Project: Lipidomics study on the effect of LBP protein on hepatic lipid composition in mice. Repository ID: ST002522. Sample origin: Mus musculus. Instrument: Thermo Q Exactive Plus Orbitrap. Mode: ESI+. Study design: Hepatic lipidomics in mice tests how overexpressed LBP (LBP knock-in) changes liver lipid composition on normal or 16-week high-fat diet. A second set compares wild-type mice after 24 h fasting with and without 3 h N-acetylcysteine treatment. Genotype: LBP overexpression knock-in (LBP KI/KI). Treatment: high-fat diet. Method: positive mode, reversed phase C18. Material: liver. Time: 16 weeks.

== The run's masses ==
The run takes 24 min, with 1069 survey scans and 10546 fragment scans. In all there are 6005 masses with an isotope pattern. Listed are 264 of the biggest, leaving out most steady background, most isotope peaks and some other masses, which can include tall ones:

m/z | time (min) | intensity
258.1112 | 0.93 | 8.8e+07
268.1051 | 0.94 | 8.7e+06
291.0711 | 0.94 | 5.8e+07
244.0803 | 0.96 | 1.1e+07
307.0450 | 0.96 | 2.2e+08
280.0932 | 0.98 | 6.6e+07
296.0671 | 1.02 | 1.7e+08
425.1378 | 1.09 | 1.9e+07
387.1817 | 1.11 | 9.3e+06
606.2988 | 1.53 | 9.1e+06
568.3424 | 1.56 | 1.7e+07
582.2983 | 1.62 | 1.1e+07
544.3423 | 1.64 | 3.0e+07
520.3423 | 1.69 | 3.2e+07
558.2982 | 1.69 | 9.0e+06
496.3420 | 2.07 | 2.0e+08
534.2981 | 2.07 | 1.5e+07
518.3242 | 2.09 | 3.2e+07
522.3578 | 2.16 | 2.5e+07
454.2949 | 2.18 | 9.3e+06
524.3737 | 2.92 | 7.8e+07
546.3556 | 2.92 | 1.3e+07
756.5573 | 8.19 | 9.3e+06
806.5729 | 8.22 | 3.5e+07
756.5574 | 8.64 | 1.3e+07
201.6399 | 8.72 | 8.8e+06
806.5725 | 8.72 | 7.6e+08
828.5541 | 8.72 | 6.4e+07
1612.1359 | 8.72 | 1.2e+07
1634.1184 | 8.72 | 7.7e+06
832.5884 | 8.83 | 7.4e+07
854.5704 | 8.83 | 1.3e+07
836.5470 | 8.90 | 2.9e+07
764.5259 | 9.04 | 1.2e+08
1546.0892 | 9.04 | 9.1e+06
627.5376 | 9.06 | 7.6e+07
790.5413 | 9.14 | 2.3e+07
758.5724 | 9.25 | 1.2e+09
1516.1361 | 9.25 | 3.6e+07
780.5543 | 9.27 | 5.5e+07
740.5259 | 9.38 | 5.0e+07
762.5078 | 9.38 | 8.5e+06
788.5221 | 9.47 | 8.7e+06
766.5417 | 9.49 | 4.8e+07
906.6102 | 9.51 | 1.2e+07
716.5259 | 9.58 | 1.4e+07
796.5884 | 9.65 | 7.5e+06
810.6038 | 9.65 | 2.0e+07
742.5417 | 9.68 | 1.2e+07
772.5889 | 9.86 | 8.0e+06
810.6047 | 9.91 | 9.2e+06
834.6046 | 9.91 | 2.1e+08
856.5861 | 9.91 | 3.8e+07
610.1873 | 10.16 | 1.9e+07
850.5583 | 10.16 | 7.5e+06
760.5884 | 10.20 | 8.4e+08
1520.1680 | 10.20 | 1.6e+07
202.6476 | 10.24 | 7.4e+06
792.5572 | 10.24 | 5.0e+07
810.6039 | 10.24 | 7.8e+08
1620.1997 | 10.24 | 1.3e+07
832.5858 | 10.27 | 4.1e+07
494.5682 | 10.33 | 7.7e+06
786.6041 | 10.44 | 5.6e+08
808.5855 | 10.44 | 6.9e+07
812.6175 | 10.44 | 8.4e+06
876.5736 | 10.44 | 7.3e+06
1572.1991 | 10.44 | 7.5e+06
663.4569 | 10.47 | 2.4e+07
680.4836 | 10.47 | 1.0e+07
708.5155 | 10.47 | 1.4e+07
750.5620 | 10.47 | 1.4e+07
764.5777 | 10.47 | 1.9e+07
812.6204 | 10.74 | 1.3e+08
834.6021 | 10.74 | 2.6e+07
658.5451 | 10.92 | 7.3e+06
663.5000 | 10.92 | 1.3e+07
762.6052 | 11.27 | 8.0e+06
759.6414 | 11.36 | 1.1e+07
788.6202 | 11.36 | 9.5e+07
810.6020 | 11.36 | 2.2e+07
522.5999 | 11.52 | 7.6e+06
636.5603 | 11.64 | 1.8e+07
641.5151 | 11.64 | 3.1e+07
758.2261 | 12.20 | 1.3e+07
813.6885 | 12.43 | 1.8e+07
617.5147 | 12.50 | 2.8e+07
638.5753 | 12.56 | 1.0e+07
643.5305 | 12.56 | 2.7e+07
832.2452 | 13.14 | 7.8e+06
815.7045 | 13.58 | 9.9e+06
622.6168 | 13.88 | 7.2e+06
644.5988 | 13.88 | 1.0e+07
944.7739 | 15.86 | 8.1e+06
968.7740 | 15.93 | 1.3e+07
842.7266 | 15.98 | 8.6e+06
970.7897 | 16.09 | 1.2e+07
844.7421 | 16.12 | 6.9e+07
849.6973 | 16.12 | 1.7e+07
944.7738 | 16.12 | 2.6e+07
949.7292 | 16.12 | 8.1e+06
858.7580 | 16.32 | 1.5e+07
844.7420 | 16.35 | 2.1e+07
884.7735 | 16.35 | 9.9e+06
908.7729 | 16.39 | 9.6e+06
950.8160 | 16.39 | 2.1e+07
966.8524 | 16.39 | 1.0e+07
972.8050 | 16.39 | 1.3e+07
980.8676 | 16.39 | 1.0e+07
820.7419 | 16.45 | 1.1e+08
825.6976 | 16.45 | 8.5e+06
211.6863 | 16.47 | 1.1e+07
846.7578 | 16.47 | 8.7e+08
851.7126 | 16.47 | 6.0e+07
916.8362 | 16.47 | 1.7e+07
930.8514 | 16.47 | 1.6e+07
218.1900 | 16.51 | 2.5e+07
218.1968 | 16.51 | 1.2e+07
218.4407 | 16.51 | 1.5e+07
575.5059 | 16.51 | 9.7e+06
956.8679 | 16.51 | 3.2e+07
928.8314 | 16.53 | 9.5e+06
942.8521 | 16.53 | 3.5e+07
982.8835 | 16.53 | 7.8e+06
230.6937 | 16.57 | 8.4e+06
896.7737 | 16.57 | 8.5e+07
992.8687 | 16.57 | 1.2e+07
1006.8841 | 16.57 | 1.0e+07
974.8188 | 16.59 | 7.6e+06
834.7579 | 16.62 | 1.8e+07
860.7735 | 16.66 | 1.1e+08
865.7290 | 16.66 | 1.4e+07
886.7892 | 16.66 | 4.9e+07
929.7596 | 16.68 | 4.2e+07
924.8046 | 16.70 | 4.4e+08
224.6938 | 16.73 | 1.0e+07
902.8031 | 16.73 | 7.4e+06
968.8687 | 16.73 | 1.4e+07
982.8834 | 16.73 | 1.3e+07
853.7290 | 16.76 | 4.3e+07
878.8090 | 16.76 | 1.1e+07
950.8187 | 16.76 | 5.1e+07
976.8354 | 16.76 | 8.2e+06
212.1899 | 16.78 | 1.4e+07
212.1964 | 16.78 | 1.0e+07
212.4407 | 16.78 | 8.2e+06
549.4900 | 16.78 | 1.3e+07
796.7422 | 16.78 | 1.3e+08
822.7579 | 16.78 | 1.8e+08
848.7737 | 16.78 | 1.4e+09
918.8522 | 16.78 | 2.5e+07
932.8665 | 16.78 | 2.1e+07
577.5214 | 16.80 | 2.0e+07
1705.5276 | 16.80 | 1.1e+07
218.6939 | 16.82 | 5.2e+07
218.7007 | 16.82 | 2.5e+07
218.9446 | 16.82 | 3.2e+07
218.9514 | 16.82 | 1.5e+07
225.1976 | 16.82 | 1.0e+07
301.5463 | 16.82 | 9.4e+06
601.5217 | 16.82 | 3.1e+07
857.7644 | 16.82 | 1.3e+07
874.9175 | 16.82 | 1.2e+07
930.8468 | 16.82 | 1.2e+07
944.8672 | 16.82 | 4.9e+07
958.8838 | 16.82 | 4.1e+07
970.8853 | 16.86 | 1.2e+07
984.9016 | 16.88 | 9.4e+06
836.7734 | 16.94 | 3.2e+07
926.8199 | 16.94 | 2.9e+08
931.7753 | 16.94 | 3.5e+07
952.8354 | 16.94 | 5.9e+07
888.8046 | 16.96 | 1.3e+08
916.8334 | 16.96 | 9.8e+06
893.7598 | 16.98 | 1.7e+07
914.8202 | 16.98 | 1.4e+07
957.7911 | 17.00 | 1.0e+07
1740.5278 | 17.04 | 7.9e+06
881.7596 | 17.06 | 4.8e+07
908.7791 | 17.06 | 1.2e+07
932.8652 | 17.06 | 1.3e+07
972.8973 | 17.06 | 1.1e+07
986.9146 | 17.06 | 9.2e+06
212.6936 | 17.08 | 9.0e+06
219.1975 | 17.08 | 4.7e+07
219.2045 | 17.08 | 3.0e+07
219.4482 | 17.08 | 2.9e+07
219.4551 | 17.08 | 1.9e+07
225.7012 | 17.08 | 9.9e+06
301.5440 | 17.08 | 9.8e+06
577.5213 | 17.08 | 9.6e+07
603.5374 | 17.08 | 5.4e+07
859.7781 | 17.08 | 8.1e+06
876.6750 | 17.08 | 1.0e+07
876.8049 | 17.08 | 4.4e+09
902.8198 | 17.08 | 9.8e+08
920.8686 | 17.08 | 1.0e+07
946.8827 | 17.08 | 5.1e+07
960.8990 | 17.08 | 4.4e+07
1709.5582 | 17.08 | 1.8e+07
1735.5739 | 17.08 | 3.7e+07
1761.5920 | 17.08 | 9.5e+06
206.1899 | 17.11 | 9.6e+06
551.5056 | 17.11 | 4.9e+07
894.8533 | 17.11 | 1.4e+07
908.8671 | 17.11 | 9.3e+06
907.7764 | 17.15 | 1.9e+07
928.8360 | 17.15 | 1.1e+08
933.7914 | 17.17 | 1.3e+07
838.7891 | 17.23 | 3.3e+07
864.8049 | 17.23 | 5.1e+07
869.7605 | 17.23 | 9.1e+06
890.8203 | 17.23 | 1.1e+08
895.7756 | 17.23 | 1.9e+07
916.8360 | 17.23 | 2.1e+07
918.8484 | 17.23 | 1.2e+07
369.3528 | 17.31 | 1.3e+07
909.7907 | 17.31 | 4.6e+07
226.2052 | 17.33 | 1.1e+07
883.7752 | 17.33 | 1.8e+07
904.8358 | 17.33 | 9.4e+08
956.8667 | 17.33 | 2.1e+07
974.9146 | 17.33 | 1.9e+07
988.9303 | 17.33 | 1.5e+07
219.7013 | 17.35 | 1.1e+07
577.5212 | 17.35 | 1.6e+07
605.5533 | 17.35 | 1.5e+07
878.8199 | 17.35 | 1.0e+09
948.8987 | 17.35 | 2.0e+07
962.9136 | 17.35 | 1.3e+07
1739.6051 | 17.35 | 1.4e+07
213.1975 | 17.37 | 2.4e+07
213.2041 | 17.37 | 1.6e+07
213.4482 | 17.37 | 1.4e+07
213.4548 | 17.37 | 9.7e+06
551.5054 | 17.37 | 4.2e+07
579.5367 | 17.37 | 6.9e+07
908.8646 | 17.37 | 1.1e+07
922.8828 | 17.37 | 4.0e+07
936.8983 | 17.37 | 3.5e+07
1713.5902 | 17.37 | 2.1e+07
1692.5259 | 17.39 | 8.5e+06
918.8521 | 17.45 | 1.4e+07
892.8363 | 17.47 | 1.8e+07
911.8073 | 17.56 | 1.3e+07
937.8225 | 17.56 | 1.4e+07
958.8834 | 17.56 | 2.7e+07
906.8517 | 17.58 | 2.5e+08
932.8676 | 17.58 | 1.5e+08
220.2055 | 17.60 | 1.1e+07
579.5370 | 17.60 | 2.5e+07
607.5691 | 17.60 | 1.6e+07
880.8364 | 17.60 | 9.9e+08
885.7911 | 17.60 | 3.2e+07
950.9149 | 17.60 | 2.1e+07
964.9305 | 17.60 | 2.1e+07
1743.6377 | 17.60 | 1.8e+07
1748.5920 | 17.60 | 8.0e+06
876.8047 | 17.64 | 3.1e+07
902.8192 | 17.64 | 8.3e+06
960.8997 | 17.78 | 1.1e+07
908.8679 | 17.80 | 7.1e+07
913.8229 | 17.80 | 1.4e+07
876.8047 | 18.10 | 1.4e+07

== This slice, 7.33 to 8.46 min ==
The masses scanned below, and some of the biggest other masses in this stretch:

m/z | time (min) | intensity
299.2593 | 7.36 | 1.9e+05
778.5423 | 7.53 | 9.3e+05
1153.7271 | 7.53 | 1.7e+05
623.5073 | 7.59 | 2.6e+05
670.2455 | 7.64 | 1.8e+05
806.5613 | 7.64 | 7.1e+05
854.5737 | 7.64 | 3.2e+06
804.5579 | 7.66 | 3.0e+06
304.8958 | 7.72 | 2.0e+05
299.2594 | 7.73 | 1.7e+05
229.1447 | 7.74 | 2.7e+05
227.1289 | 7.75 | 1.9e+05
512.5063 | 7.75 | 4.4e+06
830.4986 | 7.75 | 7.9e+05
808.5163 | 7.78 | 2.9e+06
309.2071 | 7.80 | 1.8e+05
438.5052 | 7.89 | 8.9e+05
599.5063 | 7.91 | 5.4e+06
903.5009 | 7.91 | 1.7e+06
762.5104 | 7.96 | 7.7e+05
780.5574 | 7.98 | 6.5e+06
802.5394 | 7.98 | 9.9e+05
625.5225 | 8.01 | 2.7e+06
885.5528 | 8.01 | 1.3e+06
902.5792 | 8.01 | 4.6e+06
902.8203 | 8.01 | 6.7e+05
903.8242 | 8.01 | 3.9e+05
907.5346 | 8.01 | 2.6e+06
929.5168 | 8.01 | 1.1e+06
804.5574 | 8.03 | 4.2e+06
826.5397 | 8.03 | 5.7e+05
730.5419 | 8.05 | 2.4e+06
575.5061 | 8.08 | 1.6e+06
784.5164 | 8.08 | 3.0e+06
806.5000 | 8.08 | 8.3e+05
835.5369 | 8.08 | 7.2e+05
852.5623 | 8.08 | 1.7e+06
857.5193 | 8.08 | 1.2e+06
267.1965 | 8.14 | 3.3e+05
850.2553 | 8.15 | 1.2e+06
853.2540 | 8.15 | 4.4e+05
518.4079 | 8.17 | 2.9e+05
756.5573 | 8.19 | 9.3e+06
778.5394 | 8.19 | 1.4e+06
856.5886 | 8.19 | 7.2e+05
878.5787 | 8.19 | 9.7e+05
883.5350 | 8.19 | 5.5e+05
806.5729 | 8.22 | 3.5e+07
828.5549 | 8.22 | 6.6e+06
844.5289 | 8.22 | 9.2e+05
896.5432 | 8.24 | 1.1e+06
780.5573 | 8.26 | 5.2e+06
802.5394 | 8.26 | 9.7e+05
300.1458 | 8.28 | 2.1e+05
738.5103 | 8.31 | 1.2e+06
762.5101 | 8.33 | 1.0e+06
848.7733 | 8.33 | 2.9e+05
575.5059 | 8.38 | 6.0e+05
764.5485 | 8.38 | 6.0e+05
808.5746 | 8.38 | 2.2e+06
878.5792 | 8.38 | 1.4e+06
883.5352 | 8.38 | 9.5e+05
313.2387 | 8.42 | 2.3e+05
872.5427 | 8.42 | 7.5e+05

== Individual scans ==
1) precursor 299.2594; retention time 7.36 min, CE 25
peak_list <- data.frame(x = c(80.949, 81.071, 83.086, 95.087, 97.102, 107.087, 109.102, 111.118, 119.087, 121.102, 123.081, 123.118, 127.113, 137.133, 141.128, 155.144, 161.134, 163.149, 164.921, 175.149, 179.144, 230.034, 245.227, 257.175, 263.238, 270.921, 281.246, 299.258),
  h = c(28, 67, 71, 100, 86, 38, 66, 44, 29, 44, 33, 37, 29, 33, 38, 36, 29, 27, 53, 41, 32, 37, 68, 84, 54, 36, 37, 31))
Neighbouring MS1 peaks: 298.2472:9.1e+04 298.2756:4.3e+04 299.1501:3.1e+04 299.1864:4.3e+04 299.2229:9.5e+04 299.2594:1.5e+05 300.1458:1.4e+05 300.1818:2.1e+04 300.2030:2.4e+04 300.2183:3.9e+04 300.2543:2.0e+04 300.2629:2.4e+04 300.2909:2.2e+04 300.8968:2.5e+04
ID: Likely formula C18H34O3 ([M+H]+, ion C18H35O3+). Confidence 0.77. The spectrum may be mixed.
Assigned peaks:
81.071: C6H9+
83.086: C6H11+
95.087: C7H11+
97.102: C7H13+
107.087: C8H11+
109.102: C8H13+
111.118: C8H15+
119.087: C9H11+
121.102: C9H13+
123.081: C8H11O+
123.118: C9H15+
127.113: C8H15O+
137.133: C10H17+
141.128: C9H17O+
155.144: C10H19O+
161.134: C12H17+
163.149: C12H19+
263.238: C18H31O+ loss of 2 H2O
299.258: precursor
Chance of each structure for C18H34O3 [M+H]+:
FA 18:1+1O, CCCCCCCCC1OC1CCCCCCCC(=O)O, p=22%
10-Oxooctadecanoic acid, CCCCCCCCC(=O)CCCCCCCCC(=O)O, p=5%
12-Oxooctadecanoic acid, CCCCCCC(=O)CCCCCCCCCCC(=O)O, p=4%
none of these, p=69%

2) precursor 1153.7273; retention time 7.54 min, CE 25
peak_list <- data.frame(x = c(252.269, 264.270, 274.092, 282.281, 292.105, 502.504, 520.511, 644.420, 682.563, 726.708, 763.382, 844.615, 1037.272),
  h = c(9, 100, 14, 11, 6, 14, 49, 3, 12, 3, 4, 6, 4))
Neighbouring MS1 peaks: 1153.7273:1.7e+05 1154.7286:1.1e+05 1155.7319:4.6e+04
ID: Composition C57H105N2O21+; not identified further.

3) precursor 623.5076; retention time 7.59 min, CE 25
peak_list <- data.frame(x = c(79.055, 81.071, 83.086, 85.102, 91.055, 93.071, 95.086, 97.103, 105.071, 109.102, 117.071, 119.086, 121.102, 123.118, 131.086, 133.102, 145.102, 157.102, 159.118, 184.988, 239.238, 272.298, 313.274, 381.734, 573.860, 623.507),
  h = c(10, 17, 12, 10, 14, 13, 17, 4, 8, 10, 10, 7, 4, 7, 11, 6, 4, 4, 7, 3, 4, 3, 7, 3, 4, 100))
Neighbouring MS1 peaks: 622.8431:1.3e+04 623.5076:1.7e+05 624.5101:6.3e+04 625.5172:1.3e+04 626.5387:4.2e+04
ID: Likely formula C41H68O5 ([M+H-H2O]+, ion C41H67O4+). Confidence 0.87. Class: Glycerolipids.
Assigned peaks:
79.055: C6H7+
81.071: C6H9+
83.086: C6H11+
85.102: C6H13+
91.055: C7H7+
93.071: C7H9+
95.086: C7H11+
97.103: C7H13+
105.071: C8H9+
109.102: C8H13+
117.071: C9H9+
119.086: C9H11+
121.102: C9H13+
123.118: C9H15+
131.086: C10H11+
133.102: C10H13+
145.102: C11H13+
157.102: C12H13+
159.118: C12H15+
239.238: C16H31O+
623.507: precursor

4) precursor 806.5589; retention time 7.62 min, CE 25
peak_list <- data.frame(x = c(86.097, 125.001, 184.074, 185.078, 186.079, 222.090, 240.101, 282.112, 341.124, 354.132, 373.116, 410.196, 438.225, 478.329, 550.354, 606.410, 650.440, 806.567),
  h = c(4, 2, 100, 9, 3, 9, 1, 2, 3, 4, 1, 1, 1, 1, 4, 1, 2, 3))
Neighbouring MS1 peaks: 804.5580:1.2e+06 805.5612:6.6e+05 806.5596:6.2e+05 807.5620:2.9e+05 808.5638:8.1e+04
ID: Likely formula C42H80NO11P ([M+H]+, ion C42H81NO11P+). Confidence 0.75. Class: Glycerophospholipids.
Assigned peaks:
184.074: C5H15NO4P+
222.090: C8H17NO4P+
550.354: C27H53NO8P+
806.567: precursor

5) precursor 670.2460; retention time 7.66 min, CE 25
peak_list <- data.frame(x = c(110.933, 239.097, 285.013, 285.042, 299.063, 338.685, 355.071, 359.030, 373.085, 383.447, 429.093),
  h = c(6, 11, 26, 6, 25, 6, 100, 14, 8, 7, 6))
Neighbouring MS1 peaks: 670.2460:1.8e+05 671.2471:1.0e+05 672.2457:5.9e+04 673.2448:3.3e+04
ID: Likely siloxane background ion. Confidence 0.95.

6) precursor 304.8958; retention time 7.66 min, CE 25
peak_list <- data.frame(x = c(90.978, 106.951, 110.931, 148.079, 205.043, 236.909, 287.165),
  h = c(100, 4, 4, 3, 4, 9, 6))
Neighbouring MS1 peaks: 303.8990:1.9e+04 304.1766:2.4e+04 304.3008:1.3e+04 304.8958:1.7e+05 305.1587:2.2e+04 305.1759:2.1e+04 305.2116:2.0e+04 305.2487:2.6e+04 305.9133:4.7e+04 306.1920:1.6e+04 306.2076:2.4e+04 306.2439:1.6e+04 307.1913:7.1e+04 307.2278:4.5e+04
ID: Likely inorganic or metal-containing ion. This scan alone may not settle the call. Confidence 0.78.

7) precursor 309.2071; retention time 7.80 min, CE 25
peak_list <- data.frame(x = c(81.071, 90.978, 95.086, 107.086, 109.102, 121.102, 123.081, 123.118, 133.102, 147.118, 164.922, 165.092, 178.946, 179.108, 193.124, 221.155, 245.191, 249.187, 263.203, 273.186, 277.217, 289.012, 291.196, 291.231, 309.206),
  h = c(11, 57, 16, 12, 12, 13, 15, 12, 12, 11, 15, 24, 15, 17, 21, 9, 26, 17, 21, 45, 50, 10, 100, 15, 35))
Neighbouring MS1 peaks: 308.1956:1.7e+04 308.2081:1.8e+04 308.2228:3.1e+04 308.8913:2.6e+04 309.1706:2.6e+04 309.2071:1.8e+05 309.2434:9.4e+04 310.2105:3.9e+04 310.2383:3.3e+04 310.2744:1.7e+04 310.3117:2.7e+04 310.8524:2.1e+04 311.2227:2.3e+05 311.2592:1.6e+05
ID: Composition C18H29O4+; not identified further.

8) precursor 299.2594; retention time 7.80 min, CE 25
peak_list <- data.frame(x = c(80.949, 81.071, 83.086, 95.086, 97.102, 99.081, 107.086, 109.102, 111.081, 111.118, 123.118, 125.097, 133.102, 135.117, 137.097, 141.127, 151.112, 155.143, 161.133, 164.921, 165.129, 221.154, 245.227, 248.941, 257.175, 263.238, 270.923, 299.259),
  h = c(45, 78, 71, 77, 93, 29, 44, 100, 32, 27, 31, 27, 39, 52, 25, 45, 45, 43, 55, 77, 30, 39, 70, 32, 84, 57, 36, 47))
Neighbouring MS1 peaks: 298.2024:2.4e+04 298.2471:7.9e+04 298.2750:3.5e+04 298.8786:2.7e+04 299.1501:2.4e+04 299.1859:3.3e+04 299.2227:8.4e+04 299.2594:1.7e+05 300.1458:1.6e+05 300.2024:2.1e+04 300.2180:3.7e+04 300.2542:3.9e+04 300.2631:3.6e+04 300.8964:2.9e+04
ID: Likely formula C18H34O3 ([M+H]+, ion C18H35O3+). Confidence 0.75.
Assigned peaks:
81.071: C6H9+
83.086: C6H11+
95.086: C7H11+
97.102: C7H13+
99.081: C6H11O+
107.086: C8H11+
109.102: C8H13+
111.081: C7H11O+
111.118: C8H15+
123.118: C9H15+
125.097: C8H13O+
133.102: C10H13+
135.117: C10H15+
137.097: C9H13O+
161.133: C12H17+
299.259: precursor
Chance of each structure for C18H34O3 [M+H]+:
FA 18:1+1O, CCCCCCCCC1OC1CCCCCCCC(=O)O, p=11%
10-Oxooctadecanoic acid, CCCCCCCCC(=O)CCCCCCCCC(=O)O, p=5%
12-Oxooctadecanoic acid, CCCCCCC(=O)CCCCCCCCCCC(=O)O, p=4%
none of these, p=80%

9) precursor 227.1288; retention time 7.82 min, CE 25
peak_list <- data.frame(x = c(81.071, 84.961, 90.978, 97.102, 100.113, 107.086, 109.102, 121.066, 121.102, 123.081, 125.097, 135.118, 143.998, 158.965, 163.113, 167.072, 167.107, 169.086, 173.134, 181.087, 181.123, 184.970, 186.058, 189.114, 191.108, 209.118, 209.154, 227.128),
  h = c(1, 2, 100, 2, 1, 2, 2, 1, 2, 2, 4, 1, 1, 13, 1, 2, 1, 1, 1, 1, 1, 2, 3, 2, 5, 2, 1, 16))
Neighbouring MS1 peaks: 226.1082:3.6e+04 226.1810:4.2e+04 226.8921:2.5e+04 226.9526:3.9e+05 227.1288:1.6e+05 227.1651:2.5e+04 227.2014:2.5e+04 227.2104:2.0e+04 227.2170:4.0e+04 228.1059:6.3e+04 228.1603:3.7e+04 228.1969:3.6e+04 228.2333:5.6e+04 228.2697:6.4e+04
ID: Ion formula probably C12H19O4+. Some main peaks are unassigned, so the spectrum may be mixed. The spectrum may be mixed.

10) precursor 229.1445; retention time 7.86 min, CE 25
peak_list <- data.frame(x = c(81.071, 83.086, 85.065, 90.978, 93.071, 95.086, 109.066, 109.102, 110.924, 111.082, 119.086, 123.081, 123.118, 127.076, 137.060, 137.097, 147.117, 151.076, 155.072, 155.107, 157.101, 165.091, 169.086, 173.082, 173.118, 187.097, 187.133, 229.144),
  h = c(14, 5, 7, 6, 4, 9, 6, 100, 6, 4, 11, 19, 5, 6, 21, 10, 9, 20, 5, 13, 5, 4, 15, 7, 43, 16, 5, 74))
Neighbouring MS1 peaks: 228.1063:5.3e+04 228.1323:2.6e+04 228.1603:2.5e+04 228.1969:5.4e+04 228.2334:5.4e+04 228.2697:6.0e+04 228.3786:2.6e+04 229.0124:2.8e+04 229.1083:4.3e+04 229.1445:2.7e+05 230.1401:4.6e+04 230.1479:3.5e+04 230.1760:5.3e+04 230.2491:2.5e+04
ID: Likely formula C12H20O4 ([M+H]+, ion C12H21O4+). Confidence 0.76.
Assigned peaks:
81.071: C6H9+
83.086: C6H11+
85.065: C5H9O+
93.071: C7H9+
95.086: C7H11+
109.066: C7H9O+
109.102: C8H13+
111.082: C7H11O+
119.086: C9H11+
123.081: C8H11O+
123.118: C9H15+
127.076: C7H11O2+
137.097: C9H13O+ loss of C3H8O3
147.117: C11H15+
151.076: C9H11O2+
155.072: C8H11O3+ loss of C4H10O
155.107: C9H15O2+ loss of C3H6O2
169.086: C9H13O3+ loss of C3H8O
173.082: C8H13O4+ loss of C4H8
173.118: C9H17O3+ loss of C3H4O
187.097: C9H15O4+ loss of C3H6
229.144: precursor

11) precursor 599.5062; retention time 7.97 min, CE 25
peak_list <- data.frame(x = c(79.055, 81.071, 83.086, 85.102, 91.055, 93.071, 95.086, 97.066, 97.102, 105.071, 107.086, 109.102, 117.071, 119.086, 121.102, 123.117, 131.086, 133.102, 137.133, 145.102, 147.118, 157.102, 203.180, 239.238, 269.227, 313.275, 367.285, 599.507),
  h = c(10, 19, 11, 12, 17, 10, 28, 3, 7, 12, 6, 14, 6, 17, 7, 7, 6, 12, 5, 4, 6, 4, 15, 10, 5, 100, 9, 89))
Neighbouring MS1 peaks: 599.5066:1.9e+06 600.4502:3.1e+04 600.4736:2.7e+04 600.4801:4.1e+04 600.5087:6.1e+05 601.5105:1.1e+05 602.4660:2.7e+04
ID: Ion formula probably C39H67O4+. Confidence 0.84.
Assigned peaks:
79.055: C6H7+
81.071: C6H9+
83.086: C6H11+
85.102: C6H13+
91.055: C7H7+
93.071: C7H9+
95.086: C7H11+
97.102: C7H13+
105.071: C8H9+
107.086: C8H11+
109.102: C8H13+
117.071: C9H9+
119.086: C9H11+
121.102: C9H13+
123.117: C9H15+
131.086: C10H11+
133.102: C10H13+
137.133: C10H17+
147.118: C11H15+
203.180: C15H23+
239.238: C16H31O+
599.507: precursor

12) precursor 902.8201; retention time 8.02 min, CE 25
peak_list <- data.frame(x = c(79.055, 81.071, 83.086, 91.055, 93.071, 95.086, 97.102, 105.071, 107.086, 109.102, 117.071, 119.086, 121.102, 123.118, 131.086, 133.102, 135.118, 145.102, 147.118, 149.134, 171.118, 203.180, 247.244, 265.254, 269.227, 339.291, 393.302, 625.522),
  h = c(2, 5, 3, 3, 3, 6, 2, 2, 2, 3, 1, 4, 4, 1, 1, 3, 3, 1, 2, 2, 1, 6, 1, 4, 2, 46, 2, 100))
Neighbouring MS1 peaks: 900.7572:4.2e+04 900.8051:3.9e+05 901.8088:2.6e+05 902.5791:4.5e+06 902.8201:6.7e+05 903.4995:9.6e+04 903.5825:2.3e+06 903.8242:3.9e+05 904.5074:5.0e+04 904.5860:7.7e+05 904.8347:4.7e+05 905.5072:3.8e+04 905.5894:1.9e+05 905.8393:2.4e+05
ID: Ion formula probably C57H108NO6+. The spectrum may be mixed.

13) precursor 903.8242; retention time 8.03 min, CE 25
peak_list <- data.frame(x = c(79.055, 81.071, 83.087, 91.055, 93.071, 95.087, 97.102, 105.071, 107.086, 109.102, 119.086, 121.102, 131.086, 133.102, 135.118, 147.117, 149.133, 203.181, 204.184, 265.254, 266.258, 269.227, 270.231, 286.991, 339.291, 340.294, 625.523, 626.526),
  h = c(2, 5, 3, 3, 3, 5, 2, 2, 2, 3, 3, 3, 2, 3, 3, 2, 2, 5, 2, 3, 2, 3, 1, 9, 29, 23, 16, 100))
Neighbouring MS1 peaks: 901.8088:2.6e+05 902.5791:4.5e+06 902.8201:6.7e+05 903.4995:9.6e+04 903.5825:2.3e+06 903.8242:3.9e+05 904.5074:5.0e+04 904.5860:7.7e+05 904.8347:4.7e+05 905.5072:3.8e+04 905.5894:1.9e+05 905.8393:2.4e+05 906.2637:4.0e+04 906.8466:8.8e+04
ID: Composition C57H108NO6+; not identified further. What was isolated is the M+1 isotope of that ion. The spectrum may be mixed.

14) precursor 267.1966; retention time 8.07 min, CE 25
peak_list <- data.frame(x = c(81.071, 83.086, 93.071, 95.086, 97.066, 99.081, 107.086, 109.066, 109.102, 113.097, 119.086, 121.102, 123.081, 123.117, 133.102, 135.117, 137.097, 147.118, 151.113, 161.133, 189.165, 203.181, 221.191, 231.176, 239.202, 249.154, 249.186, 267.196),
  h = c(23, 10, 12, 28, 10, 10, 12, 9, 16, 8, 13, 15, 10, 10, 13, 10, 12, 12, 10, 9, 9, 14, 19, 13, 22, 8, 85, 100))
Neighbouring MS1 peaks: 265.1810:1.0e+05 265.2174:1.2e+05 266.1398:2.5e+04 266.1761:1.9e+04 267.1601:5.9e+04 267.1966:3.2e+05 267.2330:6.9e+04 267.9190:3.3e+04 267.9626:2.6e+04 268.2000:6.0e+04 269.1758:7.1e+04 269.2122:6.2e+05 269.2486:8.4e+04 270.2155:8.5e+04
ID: Composition C16H27O3+; not identified further. Confidence 1.00.
Assigned peaks:
81.071: C6H9+
83.086: C6H11+
93.071: C7H9+
95.086: C7H11+
97.066: C6H9O+
99.081: C6H11O+
107.086: C8H11+
109.066: C7H9O+
109.102: C8H13+
113.097: C7H13O+
119.086: C9H11+
121.102: C9H13+
123.081: C8H11O+
123.117: C9H15+
133.102: C10H13+
135.117: C10H15+
137.097: C9H13O+
147.118: C11H15+
151.113: C10H15O+
161.133: C12H17+
189.165: C14H21+ loss of C2H6O3
203.181: C15H23+ loss of CH2O2 + H2O
221.191: C15H25O+ loss of CH2O2
231.176: C16H23O+ loss of 2 H2O
267.196: precursor

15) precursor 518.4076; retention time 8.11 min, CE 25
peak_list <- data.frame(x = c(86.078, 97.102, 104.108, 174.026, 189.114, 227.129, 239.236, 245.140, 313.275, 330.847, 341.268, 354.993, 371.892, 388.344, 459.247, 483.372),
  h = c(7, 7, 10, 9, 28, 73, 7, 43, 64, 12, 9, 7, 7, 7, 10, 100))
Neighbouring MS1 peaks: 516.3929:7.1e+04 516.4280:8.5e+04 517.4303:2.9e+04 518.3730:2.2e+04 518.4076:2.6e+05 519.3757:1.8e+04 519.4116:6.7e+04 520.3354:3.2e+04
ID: Ion formula probably C28H56NO7+.
Assigned peaks:
97.102: C7H13+
189.114: C9H17O4+
227.129: C12H19O4+
245.140: C12H21O5+
388.344: C22H46NO4+
483.372: C28H51O6+ loss of H2O + NH3

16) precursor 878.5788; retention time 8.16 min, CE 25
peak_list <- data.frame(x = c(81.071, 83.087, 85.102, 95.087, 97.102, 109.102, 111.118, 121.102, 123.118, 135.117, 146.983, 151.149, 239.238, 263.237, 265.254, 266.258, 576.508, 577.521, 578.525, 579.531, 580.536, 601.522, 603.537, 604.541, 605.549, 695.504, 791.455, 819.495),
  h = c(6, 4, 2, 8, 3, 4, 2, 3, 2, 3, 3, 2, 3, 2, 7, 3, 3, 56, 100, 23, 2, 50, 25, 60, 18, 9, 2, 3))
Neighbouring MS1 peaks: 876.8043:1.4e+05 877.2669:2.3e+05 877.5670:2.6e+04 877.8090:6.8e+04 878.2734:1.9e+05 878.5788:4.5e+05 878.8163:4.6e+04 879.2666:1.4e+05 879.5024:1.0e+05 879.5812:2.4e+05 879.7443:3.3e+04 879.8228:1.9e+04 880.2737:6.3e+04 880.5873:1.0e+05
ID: A weak lead: PI 36:3, C45H81O13P, [M+NH4]+. Confidence 0.55.
Assigned peaks:
81.071: C6H9+
83.087: C6H11+
95.087: C7H11+
109.102: C8H13+
601.522: C39H69O4+
603.537: C39H71O4+
695.504: C40H72O7P+

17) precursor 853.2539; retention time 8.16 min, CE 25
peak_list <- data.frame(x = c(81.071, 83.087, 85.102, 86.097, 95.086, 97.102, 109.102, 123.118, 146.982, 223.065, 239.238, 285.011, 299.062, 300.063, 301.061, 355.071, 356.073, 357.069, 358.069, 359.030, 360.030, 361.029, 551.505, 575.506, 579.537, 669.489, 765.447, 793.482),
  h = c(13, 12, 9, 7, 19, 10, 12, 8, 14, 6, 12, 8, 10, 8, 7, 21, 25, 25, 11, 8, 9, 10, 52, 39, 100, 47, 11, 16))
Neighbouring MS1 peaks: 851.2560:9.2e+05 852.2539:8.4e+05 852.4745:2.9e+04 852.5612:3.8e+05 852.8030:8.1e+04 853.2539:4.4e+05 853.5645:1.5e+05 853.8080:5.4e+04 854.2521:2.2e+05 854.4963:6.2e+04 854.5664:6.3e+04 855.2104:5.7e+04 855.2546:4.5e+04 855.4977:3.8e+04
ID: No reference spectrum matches. No formula scored well. By mass alone: 123.118 C9H15+, 109.102 C8H13+, 97.102 C7H13+, 95.086 C7H11+, 86.097 C5H12N+, 85.102 C6H13+, 83.087 C6H11+, 81.071 C6H9+.

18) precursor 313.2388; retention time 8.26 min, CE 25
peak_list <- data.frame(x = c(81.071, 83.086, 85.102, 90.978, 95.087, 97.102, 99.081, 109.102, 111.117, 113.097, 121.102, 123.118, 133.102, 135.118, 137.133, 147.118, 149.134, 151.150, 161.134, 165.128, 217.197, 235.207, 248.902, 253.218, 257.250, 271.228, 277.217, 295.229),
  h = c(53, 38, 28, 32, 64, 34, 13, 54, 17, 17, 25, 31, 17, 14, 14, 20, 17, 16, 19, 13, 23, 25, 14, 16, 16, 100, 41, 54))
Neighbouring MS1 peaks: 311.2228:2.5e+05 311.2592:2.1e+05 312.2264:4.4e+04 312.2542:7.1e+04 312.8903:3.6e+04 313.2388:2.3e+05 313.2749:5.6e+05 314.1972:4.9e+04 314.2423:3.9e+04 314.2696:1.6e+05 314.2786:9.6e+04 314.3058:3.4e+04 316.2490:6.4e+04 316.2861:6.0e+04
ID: Composition C18H33O4+; not identified further. Confidence 0.98. The spectrum may be mixed.
Assigned peaks:
81.071: C6H9+
83.086: C6H11+
85.102: C6H13+
95.087: C7H11+
97.102: C7H13+
99.081: C6H11O+
109.102: C8H13+
111.117: C8H15+
113.097: C7H13O+
121.102: C9H13+
123.118: C9H15+
133.102: C10H13+
135.118: C10H15+
137.133: C10H17+
147.118: C11H15+
149.134: C11H17+
151.150: C11H19+
161.134: C12H17+
165.128: C11H17O+
217.197: C16H25+
235.207: C16H27O+ loss of C2H6O3
253.218: C16H29O2+ loss of C2H4O2
257.250: C16H33O2+ loss of C2O2
295.229: C18H31O3+ loss of H2O

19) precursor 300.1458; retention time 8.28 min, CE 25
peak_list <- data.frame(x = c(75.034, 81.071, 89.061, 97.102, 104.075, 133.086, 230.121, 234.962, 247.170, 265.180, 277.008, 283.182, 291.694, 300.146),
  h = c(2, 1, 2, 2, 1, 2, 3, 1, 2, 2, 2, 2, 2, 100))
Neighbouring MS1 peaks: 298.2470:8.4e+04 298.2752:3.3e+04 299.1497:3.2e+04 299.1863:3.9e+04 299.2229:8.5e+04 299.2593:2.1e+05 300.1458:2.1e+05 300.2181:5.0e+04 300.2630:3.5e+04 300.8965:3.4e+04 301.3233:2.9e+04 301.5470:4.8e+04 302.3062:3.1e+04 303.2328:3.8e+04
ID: Ion formula probably C14H22NO6+. This spectrum alone may not be enough to confirm it.

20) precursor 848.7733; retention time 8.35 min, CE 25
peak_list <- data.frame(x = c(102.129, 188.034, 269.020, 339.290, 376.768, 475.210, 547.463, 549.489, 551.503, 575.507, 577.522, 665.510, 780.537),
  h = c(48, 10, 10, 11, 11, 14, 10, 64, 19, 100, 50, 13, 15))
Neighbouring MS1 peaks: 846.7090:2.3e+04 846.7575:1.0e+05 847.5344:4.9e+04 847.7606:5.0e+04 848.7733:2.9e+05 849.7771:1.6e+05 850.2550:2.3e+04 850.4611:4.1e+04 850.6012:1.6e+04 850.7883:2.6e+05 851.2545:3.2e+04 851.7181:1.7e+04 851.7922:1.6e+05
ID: Composition C53H102NO6+; not identified further. Confidence 0.98. Class: Glycerolipids. This scan alone may not settle the call.
Assigned peaks:
188.034: C7H8O6+•
575.507: C37H67O4+
577.522: C37H69O4+

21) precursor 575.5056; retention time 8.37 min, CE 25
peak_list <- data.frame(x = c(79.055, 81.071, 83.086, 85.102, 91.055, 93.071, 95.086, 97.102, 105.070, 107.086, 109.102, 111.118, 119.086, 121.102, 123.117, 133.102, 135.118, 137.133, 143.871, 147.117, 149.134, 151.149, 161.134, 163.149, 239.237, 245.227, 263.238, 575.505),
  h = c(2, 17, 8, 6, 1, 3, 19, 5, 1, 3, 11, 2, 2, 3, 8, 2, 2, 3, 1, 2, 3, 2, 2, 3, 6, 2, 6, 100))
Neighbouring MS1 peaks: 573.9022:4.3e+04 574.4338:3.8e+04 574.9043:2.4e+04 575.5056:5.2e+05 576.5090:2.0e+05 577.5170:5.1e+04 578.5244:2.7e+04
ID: Ion formula probably C37H67O4+. This spectrum alone may not be enough to confirm it. Confidence 0.79.
Assigned peaks:
79.055: C6H7+
81.071: C6H9+
83.086: C6H11+
85.102: C6H13+
91.055: C7H7+
93.071: C7H9+
95.086: C7H11+
97.102: C7H13+
105.070: C8H9+
107.086: C8H11+
109.102: C8H13+
111.118: C8H15+
119.086: C9H11+
121.102: C9H13+
123.117: C9H15+
133.102: C10H13+
135.118: C10H15+
137.133: C10H17+
147.117: C11H15+
149.134: C11H17+
151.149: C11H19+
161.134: C12H17+
163.149: C12H19+
575.505: precursor

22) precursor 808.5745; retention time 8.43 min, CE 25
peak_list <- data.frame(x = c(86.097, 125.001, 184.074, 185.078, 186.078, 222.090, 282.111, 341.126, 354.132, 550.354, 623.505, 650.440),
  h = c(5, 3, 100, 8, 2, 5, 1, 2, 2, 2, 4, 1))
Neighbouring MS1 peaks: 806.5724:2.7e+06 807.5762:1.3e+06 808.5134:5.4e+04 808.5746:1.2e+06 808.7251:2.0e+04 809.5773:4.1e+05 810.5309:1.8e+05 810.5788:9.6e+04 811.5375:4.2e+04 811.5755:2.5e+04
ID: Likely formula C42H82NO11P ([M+H]+, ion C42H83NO11P+). Confidence 0.87. Class: Glycerophospholipids.
Assigned peaks:
86.097: C5H12N+
184.074: C5H15NO4P+
222.090: C8H17NO4P+
623.505: C34H72O7P+

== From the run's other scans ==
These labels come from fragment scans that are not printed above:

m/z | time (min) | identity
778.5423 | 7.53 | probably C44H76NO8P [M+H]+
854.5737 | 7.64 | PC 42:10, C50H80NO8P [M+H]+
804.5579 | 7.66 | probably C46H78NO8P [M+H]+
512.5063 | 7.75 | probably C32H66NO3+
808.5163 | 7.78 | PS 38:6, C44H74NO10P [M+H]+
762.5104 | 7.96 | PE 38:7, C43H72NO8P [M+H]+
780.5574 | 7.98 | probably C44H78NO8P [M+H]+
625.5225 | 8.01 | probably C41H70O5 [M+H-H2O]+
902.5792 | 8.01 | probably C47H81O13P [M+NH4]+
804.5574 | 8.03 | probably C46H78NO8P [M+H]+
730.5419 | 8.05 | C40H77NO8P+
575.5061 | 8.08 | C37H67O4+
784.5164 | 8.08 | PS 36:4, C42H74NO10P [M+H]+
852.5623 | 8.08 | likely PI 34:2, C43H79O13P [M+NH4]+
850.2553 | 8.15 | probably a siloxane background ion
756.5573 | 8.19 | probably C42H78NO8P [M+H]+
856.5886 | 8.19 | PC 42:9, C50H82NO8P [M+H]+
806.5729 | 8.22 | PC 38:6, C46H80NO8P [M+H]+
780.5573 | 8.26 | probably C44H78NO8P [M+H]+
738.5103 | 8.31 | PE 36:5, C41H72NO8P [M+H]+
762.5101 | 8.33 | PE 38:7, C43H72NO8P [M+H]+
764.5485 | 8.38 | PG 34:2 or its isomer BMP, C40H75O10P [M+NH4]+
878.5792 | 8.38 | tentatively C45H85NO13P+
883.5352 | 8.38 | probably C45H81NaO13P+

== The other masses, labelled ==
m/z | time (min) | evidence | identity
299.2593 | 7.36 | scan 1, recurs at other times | probably C18H34O3 [M+H]+ (the spectrum may be mixed) (perhaps background, or a peak's tail)
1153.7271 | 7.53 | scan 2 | probably C57H105N2O21+
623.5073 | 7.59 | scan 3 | probably C41H68O5 [M+H-H2O]+
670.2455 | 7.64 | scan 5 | probably a siloxane background ion
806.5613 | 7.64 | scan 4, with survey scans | probably an isotope peak of 804.5579, and not the ion that its scan alone suggests
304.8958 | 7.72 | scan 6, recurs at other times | probably an inorganic or metal-containing ion (perhaps background, or a peak's tail)
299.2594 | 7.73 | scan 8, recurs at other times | probably C18H34O3 [M+H]+ (perhaps background, or a peak's tail)
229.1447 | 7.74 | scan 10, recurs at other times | probably C12H20O4 [M+H]+ (perhaps background, or a peak's tail)
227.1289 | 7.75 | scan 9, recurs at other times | tentatively C12H19O4+ (the spectrum may be mixed) (perhaps background, or a peak's tail)
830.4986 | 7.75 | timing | probably [M+Na]+ of the molecule that gives 808.5163 (PS 38:6)
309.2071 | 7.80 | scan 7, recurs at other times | probably C18H29O4+ (perhaps background, or a peak's tail)
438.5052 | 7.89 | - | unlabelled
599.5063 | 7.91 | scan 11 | tentatively C39H67O4+
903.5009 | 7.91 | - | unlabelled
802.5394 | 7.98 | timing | probably [M+Na]+ of the molecule that gives 780.5574 (C44H78NO8P)
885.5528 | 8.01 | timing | probably [M+H]+ of the molecule that gives 902.5792 (C47H81O13P)
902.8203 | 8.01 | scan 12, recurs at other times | tentatively C57H108NO6+ (the spectrum may be mixed) (perhaps background, or a peak's tail)
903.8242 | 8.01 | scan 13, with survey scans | probably an isotope peak of 902.8203
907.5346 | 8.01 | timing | probably [M+Na]+ of the molecule that gives 902.5792 (C47H81O13P)
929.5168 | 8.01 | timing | probably [M+2Na-H]+ of the molecule that gives 902.5792 (C47H81O13P)
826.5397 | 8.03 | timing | probably [M+Na]+ of the molecule that gives 804.5574 (C46H78NO8P)
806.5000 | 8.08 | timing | probably [M+Na]+ of the molecule that gives 784.5164 (PS 36:4)
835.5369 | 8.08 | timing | probably [M+H]+ of the molecule that gives 852.5623 (likely PI 34:2)
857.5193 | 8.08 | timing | probably [M+Na]+ of the molecule that gives 852.5623 (likely PI 34:2)
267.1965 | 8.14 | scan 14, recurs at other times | C16H27O3+ (perhaps background, or a peak's tail)
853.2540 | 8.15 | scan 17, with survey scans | probably an isotope peak of 850.2553
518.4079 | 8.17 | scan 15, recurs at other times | tentatively C28H56NO7+ (perhaps background, or a peak's tail)
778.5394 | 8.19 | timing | probably [M+Na]+ of the molecule that gives 756.5573 (C42H78NO8P)
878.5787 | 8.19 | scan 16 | tentatively PI 36:3, C45H81O13P [M+NH4]+
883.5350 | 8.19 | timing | probably [M+Na]+ of the molecule that gives 878.5787 (tentatively PI 36:3)
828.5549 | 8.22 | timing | probably [M+Na]+ of the molecule that gives 806.5729 (PC 38:6)
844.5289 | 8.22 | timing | probably [M+K]+ of the molecule that gives 806.5729 (PC 38:6)
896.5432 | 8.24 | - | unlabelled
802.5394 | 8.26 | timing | probably [M+Na]+ of the molecule that gives 780.5573 (C44H78NO8P)
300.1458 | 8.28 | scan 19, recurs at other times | tentatively C14H22NO6+ (perhaps background, or a peak's tail)
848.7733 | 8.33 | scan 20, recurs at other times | probably C53H102NO6+ (perhaps background, or a peak's tail)
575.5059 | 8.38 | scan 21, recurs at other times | tentatively C37H67O4+ (perhaps background, or a peak's tail)
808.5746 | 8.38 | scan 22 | probably C42H82NO11P [M+H]+
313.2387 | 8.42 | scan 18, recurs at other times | C18H33O4+ (the spectrum may be mixed) (perhaps background, or a peak's tail)
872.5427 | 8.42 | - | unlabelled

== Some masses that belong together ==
- At 7.78 min, 2 masses probably come from one molecule, PS 38:6 (C44H74NO10P): 808.5163 [M+H]+ and 830.4986 [M+Na]+.
- At 7.98 min, 2 masses probably come from one molecule, C44H78NO8P: 780.5574 [M+H]+ and 802.5394 [M+Na]+.
- At 8.01 min, 4 masses probably come from one molecule, C47H81O13P: 902.5792 [M+NH4]+, 885.5528 [M+H]+, 907.5346 [M+Na]+ and 929.5168 [M+2Na-H]+.
- At 8.03 min, 2 masses probably come from one molecule, C46H78NO8P: 804.5574 [M+H]+ and 826.5397 [M+Na]+.
- At 8.08 min, 2 masses probably come from one molecule, PS 36:4 (C42H74NO10P): 784.5164 [M+H]+ and 806.5000 [M+Na]+.
- At 8.08 min, 3 masses probably come from one molecule, likely PI 34:2 (C43H79O13P): 852.5623 [M+NH4]+, 835.5369 [M+H]+ and 857.5193 [M+Na]+.
- At 8.19 min, 2 masses probably come from one molecule, tentatively PI 36:3 (C45H81O13P): 878.5787 [M+NH4]+ and 883.5350 [M+Na]+.
- At 8.19 min, 2 masses probably come from one molecule, C42H78NO8P: 756.5573 [M+H]+ and 778.5394 [M+Na]+.
- At 8.22 min, 3 masses probably come from one molecule, PC 38:6 (C46H80NO8P): 806.5729 [M+H]+, 828.5549 [M+Na]+ and 844.5289 [M+K]+.
- At 8.26 min, 2 masses probably come from one molecule, C44H78NO8P: 780.5573 [M+H]+ and 802.5394 [M+Na]+.